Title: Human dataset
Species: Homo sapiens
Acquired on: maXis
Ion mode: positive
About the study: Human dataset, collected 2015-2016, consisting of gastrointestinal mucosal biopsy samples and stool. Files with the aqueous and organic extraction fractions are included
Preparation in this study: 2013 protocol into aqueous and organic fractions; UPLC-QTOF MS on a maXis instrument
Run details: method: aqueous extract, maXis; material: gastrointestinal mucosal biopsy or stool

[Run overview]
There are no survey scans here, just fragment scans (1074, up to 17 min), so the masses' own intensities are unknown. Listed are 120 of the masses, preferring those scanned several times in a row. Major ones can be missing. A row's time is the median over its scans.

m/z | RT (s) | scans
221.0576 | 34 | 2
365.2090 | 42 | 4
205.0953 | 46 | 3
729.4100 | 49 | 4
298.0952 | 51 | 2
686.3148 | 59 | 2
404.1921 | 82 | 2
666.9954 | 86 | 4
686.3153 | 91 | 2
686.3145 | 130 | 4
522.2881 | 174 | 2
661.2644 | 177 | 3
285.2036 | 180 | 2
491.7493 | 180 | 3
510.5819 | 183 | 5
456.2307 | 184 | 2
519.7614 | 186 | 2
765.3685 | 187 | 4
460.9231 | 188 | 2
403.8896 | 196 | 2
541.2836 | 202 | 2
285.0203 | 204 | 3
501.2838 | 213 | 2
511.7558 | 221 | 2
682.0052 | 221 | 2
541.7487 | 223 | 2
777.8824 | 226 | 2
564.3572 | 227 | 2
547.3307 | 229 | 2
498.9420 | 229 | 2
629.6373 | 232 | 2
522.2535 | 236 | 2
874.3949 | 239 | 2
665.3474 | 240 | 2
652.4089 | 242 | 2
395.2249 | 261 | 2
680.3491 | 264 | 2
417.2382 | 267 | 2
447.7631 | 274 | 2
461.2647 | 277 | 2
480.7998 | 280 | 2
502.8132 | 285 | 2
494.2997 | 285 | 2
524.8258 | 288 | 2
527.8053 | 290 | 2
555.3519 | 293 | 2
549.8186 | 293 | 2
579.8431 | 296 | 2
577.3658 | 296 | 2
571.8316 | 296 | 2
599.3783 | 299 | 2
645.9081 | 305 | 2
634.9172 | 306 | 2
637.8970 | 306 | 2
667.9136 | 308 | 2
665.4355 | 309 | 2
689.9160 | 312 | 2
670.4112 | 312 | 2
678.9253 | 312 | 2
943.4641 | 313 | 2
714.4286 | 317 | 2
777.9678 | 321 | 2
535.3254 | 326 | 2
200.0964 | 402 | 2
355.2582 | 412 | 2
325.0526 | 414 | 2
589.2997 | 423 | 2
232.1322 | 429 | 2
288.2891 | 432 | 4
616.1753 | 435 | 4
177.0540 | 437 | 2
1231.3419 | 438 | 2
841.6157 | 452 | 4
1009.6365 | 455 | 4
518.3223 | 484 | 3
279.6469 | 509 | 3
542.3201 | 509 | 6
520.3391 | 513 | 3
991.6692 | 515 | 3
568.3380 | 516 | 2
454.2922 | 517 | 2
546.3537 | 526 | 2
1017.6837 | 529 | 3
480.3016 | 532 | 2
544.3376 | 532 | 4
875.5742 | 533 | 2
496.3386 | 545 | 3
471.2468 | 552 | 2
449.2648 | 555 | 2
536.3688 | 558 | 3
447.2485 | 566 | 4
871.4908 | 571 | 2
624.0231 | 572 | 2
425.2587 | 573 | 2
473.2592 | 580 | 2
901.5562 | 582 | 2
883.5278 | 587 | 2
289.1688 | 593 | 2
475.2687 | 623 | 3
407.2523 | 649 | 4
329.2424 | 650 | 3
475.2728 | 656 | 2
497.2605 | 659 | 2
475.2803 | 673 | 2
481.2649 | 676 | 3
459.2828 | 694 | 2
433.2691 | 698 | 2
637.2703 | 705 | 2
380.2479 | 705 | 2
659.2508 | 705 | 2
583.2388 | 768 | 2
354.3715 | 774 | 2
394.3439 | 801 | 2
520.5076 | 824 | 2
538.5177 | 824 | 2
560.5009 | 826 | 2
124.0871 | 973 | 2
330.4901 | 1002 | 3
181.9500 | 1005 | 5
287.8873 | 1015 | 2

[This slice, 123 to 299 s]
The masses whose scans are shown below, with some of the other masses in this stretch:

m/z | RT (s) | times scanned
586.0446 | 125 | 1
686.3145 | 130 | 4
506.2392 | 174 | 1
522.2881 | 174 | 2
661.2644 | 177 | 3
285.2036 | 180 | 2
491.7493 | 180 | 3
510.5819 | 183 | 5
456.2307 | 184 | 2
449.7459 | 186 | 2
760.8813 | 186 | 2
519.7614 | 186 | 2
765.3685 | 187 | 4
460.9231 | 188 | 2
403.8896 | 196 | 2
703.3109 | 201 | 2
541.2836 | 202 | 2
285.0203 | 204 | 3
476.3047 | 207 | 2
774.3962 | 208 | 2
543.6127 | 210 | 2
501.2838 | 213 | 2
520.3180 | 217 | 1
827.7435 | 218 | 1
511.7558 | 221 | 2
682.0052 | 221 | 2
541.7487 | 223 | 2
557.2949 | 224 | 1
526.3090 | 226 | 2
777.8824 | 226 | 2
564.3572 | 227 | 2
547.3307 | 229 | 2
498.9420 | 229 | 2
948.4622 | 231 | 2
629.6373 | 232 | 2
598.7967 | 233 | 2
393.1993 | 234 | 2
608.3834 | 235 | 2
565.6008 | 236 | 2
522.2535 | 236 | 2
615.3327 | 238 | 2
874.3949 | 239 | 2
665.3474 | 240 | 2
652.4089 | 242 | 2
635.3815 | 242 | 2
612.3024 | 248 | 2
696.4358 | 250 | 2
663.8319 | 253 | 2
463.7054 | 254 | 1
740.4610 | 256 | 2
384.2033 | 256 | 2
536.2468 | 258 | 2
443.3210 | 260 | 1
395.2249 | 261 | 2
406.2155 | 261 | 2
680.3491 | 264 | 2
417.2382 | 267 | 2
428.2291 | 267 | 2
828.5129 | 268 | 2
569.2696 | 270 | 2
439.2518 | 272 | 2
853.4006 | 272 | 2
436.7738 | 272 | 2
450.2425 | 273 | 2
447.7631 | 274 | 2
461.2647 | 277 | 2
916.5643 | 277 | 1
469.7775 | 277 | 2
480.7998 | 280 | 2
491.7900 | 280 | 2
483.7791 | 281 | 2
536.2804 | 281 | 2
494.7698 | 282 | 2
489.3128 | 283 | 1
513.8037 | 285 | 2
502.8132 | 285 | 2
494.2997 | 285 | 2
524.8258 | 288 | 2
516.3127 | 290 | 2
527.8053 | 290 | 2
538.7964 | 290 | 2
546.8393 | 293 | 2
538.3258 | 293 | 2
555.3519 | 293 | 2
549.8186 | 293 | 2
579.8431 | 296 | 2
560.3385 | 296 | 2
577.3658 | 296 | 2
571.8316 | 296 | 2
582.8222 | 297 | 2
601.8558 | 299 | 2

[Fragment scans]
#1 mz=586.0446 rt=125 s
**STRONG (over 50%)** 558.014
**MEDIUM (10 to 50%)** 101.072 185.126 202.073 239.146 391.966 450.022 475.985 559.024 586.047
Ranked ion formulas (unconfirmed): C15H23N3NaO16P2+, score 0.10. Precursor loses C2H4 to 558.014.

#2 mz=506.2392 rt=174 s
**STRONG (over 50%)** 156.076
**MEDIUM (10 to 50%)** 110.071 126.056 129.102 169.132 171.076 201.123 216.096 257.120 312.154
No annotation.

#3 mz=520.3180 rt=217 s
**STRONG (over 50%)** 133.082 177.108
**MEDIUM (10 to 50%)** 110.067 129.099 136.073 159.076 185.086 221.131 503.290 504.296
Precursor loses NH3 to 503.290.

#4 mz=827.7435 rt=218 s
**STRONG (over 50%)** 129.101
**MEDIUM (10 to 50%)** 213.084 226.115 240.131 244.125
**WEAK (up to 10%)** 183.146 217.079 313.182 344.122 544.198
Unknown.

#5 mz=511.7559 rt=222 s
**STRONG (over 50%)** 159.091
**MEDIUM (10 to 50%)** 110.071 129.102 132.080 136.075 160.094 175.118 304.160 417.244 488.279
No annotation.

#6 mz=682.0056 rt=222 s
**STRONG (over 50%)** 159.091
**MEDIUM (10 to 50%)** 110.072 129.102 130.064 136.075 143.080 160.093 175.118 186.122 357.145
Unassigned.

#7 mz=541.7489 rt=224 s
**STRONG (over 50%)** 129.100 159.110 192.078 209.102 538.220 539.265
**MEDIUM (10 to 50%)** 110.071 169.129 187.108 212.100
Unassigned.

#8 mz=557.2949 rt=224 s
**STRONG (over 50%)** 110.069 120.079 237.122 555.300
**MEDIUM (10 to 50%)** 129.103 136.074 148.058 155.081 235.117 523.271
Low-mass fragments fit 129.103 C6H13N2O+.

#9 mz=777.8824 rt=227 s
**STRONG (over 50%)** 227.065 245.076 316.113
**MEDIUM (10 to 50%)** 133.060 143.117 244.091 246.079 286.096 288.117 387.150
Unknown.

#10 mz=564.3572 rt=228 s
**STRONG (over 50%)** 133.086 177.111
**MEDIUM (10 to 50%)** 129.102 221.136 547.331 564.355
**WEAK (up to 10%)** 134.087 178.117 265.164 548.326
[M+NH4]+ of C24H50O13, probably dodecaethylene glycol, OCCOCCOCCOCCOCCOCCOCCOCCOCCOCCOCCOCCO. Likely class: Organooxygen compounds.
Chance of each structure for C24H50O13 [M+NH4]+: dodecaethylene glycol, OCCOCCOCCOCCOCCOCCOCCOCCOCCOCCOCCOCCO (0.77) | something else (0.23)

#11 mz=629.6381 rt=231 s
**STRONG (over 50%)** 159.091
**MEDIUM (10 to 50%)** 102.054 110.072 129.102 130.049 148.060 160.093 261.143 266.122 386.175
Low-mass fragments fit 102.054 C4H8NO2+.

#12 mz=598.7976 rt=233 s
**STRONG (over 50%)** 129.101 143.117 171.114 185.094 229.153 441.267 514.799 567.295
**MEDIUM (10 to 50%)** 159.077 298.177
Unknown.

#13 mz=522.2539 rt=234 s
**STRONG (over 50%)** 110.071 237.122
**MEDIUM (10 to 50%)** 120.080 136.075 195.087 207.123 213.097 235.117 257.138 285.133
Low-mass fragments fit 120.080 C8H10N+.

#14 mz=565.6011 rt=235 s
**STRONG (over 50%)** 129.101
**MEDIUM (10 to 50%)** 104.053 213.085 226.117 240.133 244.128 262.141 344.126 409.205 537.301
No confident match or formula.

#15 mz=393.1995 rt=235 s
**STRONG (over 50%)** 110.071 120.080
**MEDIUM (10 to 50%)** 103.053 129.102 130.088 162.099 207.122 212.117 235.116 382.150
No confident match or formula.

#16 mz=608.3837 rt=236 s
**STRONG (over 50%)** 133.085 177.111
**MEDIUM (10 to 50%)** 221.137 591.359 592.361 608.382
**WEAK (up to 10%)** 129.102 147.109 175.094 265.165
[M+NH4]+ of C26H54O14, probably HO-PEG13-OH, OCCOCCOCCOCCOCCOCCOCCOCCOCCOCCOCCOCCOCCO. Likely class: Organooxygen compounds.
Chance of each structure for C26H54O14 [M+NH4]+: HO-PEG13-OH, OCCOCCOCCOCCOCCOCCOCCOCCOCCOCCOCCOCCOCCO (0.71) | something else (0.29)

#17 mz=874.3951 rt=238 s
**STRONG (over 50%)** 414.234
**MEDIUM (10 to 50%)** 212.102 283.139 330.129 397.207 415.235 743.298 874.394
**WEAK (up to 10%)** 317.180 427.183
C36H60N9O14S+; most likely C36H59N9O14S as [M+H]+. No structure assigned. Likely class: Carboxylic acids and derivatives.

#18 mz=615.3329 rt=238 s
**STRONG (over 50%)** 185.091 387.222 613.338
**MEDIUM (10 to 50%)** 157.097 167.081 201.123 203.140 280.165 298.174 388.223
C27H47N6O10+; most likely C27H46N6O10 as [M+H]+. No structure assigned. Likely class: Polypeptides.

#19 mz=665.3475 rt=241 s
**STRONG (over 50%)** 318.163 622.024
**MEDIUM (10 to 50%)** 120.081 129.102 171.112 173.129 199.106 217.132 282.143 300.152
C31H49N6O10+; most likely C31H48N6O10 as [M+H]+. No structure assigned. Likely class: Polypeptides.

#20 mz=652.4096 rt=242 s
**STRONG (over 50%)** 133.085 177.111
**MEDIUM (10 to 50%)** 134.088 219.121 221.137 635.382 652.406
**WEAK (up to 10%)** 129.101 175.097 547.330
[M+NH4]+ of C28H58O15, probably HO-PEG14-OH, OCCOCCOCCOCCOCCOCCOCCOCCOCCOCCOCCOCCOCCOCCO. Likely class: Organooxygen compounds.
Chance of each structure for C28H58O15 [M+NH4]+: HO-PEG14-OH, OCCOCCOCCOCCOCCOCCOCCOCCOCCOCCOCCOCCOCCOCCO (0.78) | something else (0.22)

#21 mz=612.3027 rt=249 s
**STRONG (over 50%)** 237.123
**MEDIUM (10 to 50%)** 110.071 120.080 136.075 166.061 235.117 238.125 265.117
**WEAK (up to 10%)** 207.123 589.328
Low-mass fragments fit 120.080 C8H10N+.

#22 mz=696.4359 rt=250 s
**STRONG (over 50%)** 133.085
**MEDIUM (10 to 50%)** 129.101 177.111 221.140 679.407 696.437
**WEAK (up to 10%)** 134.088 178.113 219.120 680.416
[M+NH4]+ of C30H62O16, probably HO-PEG15-OH, OCCOCCOCCOCCOCCOCCOCCOCCOCCOCCOCCOCCOCCOCCOCCO. Likely class: Organooxygen compounds.
Chance of each structure for C30H62O16 [M+NH4]+: HO-PEG15-OH, OCCOCCOCCOCCOCCOCCOCCOCCOCCOCCOCCOCCOCCOCCOCCO (0.88) | something else (0.12)

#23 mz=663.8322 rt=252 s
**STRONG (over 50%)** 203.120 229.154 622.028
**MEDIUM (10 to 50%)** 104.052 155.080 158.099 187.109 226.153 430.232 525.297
Unknown.

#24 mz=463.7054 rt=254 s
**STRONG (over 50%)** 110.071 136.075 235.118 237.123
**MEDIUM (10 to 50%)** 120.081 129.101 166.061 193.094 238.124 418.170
Low-mass fragments fit 120.081 C8H10N+.

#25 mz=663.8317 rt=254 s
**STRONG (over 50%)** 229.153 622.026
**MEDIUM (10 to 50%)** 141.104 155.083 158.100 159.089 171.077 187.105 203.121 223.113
No annotation.

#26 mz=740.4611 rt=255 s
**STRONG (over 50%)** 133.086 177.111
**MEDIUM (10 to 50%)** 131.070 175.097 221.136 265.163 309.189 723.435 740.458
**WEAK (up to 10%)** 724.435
Likely HO-PEG16-OH, OCCOCCOCCOCCOCCOCCOCCOCCOCCOCCOCCOCCOCCOCCOCCOCCO or a close isomer (C32H66O17, [M+NH4]+).
Chance of each structure for C32H66O17 [M+NH4]+: HO-PEG16-OH, OCCOCCOCCOCCOCCOCCOCCOCCOCCOCCOCCOCCOCCOCCOCCOCCO (0.46) | CCOC(O)COCCOCCOCCOCCOCCOCCOCCOCCOCCOCCOCCOCCOCCOCCO (0.05) | something else (0.49)

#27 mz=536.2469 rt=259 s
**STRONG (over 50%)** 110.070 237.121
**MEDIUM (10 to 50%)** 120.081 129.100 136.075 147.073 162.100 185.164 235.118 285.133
Low-mass fragments fit 120.081 C8H10N+.

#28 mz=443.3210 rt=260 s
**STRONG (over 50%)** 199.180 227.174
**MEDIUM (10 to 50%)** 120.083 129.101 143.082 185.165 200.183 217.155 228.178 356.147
Best ion formula, uncertain: C22H43N4O5+.
Chance of each structure for C22H42N4O5 [M+H]+: CCC(C)C(N)C(=O)NC(C(=O)NC(C(=O)NC(C(=O)O)C(C)C)C(C)C)C(C)CC (0.21) | something else (0.79)

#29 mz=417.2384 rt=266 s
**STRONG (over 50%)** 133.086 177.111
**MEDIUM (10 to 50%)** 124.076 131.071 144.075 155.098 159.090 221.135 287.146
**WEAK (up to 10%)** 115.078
Best ion formula, uncertain: C23H33N2O5+. This scan alone may not settle the call.

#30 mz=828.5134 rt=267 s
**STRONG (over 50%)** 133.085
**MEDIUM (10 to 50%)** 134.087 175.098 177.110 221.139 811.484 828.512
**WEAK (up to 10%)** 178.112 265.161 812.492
[M+NH4]+ of C36H74O19, probably OCCOCCOCCOCCOCCOCCOCCOCCOCCOCCOCCOCCOCCOCCOCCOCCOCCOCCO.
Chance of each structure for C36H74O19 [M+NH4]+: OCCOCCOCCOCCOCCOCCOCCOCCOCCOCCOCCOCCOCCOCCOCCOCCOCCOCCO (0.73) | something else (0.27)

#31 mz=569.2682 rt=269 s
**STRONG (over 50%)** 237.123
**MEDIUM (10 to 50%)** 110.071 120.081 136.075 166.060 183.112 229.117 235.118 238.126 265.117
Low-mass fragments fit 120.081 C8H10N+.

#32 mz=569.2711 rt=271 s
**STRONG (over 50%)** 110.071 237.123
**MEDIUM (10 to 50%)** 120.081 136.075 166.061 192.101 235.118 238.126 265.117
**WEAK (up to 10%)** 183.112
Low-mass fragments fit 120.081 C8H10N+.

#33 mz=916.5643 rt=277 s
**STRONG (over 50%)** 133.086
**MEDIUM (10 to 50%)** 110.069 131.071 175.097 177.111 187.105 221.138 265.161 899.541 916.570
[M+NH4]+ of C40H82O21, probably OCCOCCOCCOCCOCCOCCOCCOCCOCCOCCOCCOCCOCCOCCOCCOCCOCCOCCOCCOCCO.
Chance of each structure for C40H82O21 [M+NH4]+: OCCOCCOCCOCCOCCOCCOCCOCCOCCOCCOCCOCCOCCOCCOCCOCCOCCOCCOCCOCCO (0.73) | something else (0.27)

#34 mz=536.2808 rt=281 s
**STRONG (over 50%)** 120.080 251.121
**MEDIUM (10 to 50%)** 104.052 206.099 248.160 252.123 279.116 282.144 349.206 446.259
Low-mass fragments fit 120.080 C8H10N+.

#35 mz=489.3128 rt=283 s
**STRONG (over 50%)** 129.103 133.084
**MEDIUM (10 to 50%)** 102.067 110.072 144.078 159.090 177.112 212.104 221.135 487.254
No annotation.

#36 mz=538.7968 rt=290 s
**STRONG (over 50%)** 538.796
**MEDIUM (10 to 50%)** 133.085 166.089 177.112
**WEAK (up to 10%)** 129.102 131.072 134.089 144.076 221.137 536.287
Unknown.

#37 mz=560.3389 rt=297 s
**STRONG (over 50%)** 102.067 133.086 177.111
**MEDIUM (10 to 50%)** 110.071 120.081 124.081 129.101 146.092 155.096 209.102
Low-mass fragments fit 120.081 C8H10N+.

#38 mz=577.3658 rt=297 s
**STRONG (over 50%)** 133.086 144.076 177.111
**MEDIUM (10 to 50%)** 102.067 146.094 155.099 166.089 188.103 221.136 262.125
No annotation.

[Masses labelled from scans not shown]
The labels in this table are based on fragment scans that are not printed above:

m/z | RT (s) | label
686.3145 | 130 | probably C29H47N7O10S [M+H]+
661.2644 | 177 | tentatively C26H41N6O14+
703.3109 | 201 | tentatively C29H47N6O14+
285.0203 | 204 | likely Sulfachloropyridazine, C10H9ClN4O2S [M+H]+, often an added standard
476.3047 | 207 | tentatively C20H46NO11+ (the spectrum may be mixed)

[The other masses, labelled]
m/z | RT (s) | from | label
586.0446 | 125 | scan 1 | no label
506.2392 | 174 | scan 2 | no label
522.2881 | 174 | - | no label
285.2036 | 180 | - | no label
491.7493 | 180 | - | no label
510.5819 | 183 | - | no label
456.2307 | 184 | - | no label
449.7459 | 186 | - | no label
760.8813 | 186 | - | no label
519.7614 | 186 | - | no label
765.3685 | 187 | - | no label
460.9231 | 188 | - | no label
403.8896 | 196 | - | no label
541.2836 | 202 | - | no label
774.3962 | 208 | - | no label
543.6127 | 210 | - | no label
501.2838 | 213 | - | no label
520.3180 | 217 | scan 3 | no label
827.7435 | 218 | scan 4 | no label
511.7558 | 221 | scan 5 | no label
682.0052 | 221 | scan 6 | no label
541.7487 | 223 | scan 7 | no label
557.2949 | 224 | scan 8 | no label
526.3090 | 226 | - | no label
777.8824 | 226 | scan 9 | no label
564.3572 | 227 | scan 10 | likely dodecaethylene glycol, C24H50O13 [M+NH4]+, usually a lab contaminant
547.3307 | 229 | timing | probably [M+H]+ of the molecule that gives 564.3572 (likely dodecaethylene glycol), usually a lab contaminant
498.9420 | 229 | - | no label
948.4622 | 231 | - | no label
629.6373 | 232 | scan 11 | no label
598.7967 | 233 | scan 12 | no label
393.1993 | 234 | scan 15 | no label
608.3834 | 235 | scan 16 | likely HO-PEG13-OH, C26H54O14 [M+NH4]+, usually a lab contaminant
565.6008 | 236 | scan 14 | no label
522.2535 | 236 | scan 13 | no label
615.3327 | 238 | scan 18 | probably C27H46N6O10 [M+H]+
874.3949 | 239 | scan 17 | probably C36H59N9O14S [M+H]+
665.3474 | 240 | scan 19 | probably C31H48N6O10 [M+H]+
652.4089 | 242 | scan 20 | likely HO-PEG14-OH, C28H58O15 [M+NH4]+, usually a lab contaminant
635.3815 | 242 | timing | probably [M+H]+ of the molecule that gives 652.4089 (likely HO-PEG14-OH), usually a lab contaminant
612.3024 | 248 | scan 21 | no label
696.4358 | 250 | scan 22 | likely HO-PEG15-OH, C30H62O16 [M+NH4]+, usually a lab contaminant
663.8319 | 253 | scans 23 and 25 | no label
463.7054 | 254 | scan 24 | no label
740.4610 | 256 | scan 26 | likely HO-PEG16-OH or an isomer, C32H66O17 [M+NH4]+, usually a lab contaminant
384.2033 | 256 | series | probably an ethoxylated polymer, one of a series with steps of C2H4O
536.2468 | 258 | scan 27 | no label
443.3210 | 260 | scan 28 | tentatively C22H43N4O5+
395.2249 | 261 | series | probably an ethoxylated polymer, one of a series with steps of C2H4O
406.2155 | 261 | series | probably an ethoxylated polymer, one of a series with steps of C2H4O
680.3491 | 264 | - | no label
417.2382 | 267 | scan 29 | tentatively C23H33N2O5+
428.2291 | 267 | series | probably an ethoxylated polymer, one of a series with steps of C2H4O
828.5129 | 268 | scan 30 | likely OCCOCCOCCOCCOCCOCCOCCOCCOCCOCCOCCOCCOCCOCCOCCOCCOCCOCCO, C36H74O19 [M+NH4]+, usually a lab contaminant
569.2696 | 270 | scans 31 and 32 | no label
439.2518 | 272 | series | probably an ethoxylated polymer, one of a series with steps of C2H4O
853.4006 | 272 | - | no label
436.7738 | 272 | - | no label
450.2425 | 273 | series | probably an ethoxylated polymer, one of a series with steps of C2H4O
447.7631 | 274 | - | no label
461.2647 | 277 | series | probably an ethoxylated polymer, one of a series with steps of C2H4O
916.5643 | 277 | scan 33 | likely OCCOCCOCCOCCOCCOCCOCCOCCOCCOCCOCCOCCOCCOCCOCCOCCOCCOCCOCCOCCO, C40H82O21 [M+NH4]+, usually a lab contaminant
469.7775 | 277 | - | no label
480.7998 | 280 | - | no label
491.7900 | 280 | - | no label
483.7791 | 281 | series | probably an ethoxylated polymer, one of a series with steps of C2H4O
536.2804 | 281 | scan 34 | no label
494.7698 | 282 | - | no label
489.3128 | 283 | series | probably an ethoxylated polymer, one of a series with steps of C2H4O
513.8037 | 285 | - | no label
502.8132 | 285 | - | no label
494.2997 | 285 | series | probably an ethoxylated polymer, one of a series with steps of C2H4O
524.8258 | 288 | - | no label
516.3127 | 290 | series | probably an ethoxylated polymer, one of a series with steps of C2H4O
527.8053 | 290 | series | probably an ethoxylated polymer, one of a series with steps of C2H4O
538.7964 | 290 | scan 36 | no label
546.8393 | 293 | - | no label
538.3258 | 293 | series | probably an ethoxylated polymer, one of a series with steps of C2H4O
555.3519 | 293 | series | probably an ethoxylated polymer, one of a series with steps of C2H4O
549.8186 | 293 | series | probably an ethoxylated polymer, one of a series with steps of C2H4O
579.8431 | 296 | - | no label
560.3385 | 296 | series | probably an ethoxylated polymer, one of a series with steps of C2H4O
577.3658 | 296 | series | probably an ethoxylated polymer, one of a series with steps of C2H4O
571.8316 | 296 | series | probably an ethoxylated polymer, one of a series with steps of C2H4O
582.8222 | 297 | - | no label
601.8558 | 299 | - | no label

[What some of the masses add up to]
- At 227 s, 2 masses probably come from one molecule, likely dodecaethylene glycol (C24H50O13), usually a lab contaminant: 564.3572 [M+NH4]+ and 547.3307 [M+H]+.
- At 242 s, 2 masses probably come from one molecule, likely HO-PEG14-OH (C28H58O15), usually a lab contaminant: 652.4089 [M+NH4]+ and 635.3815 [M+H]+.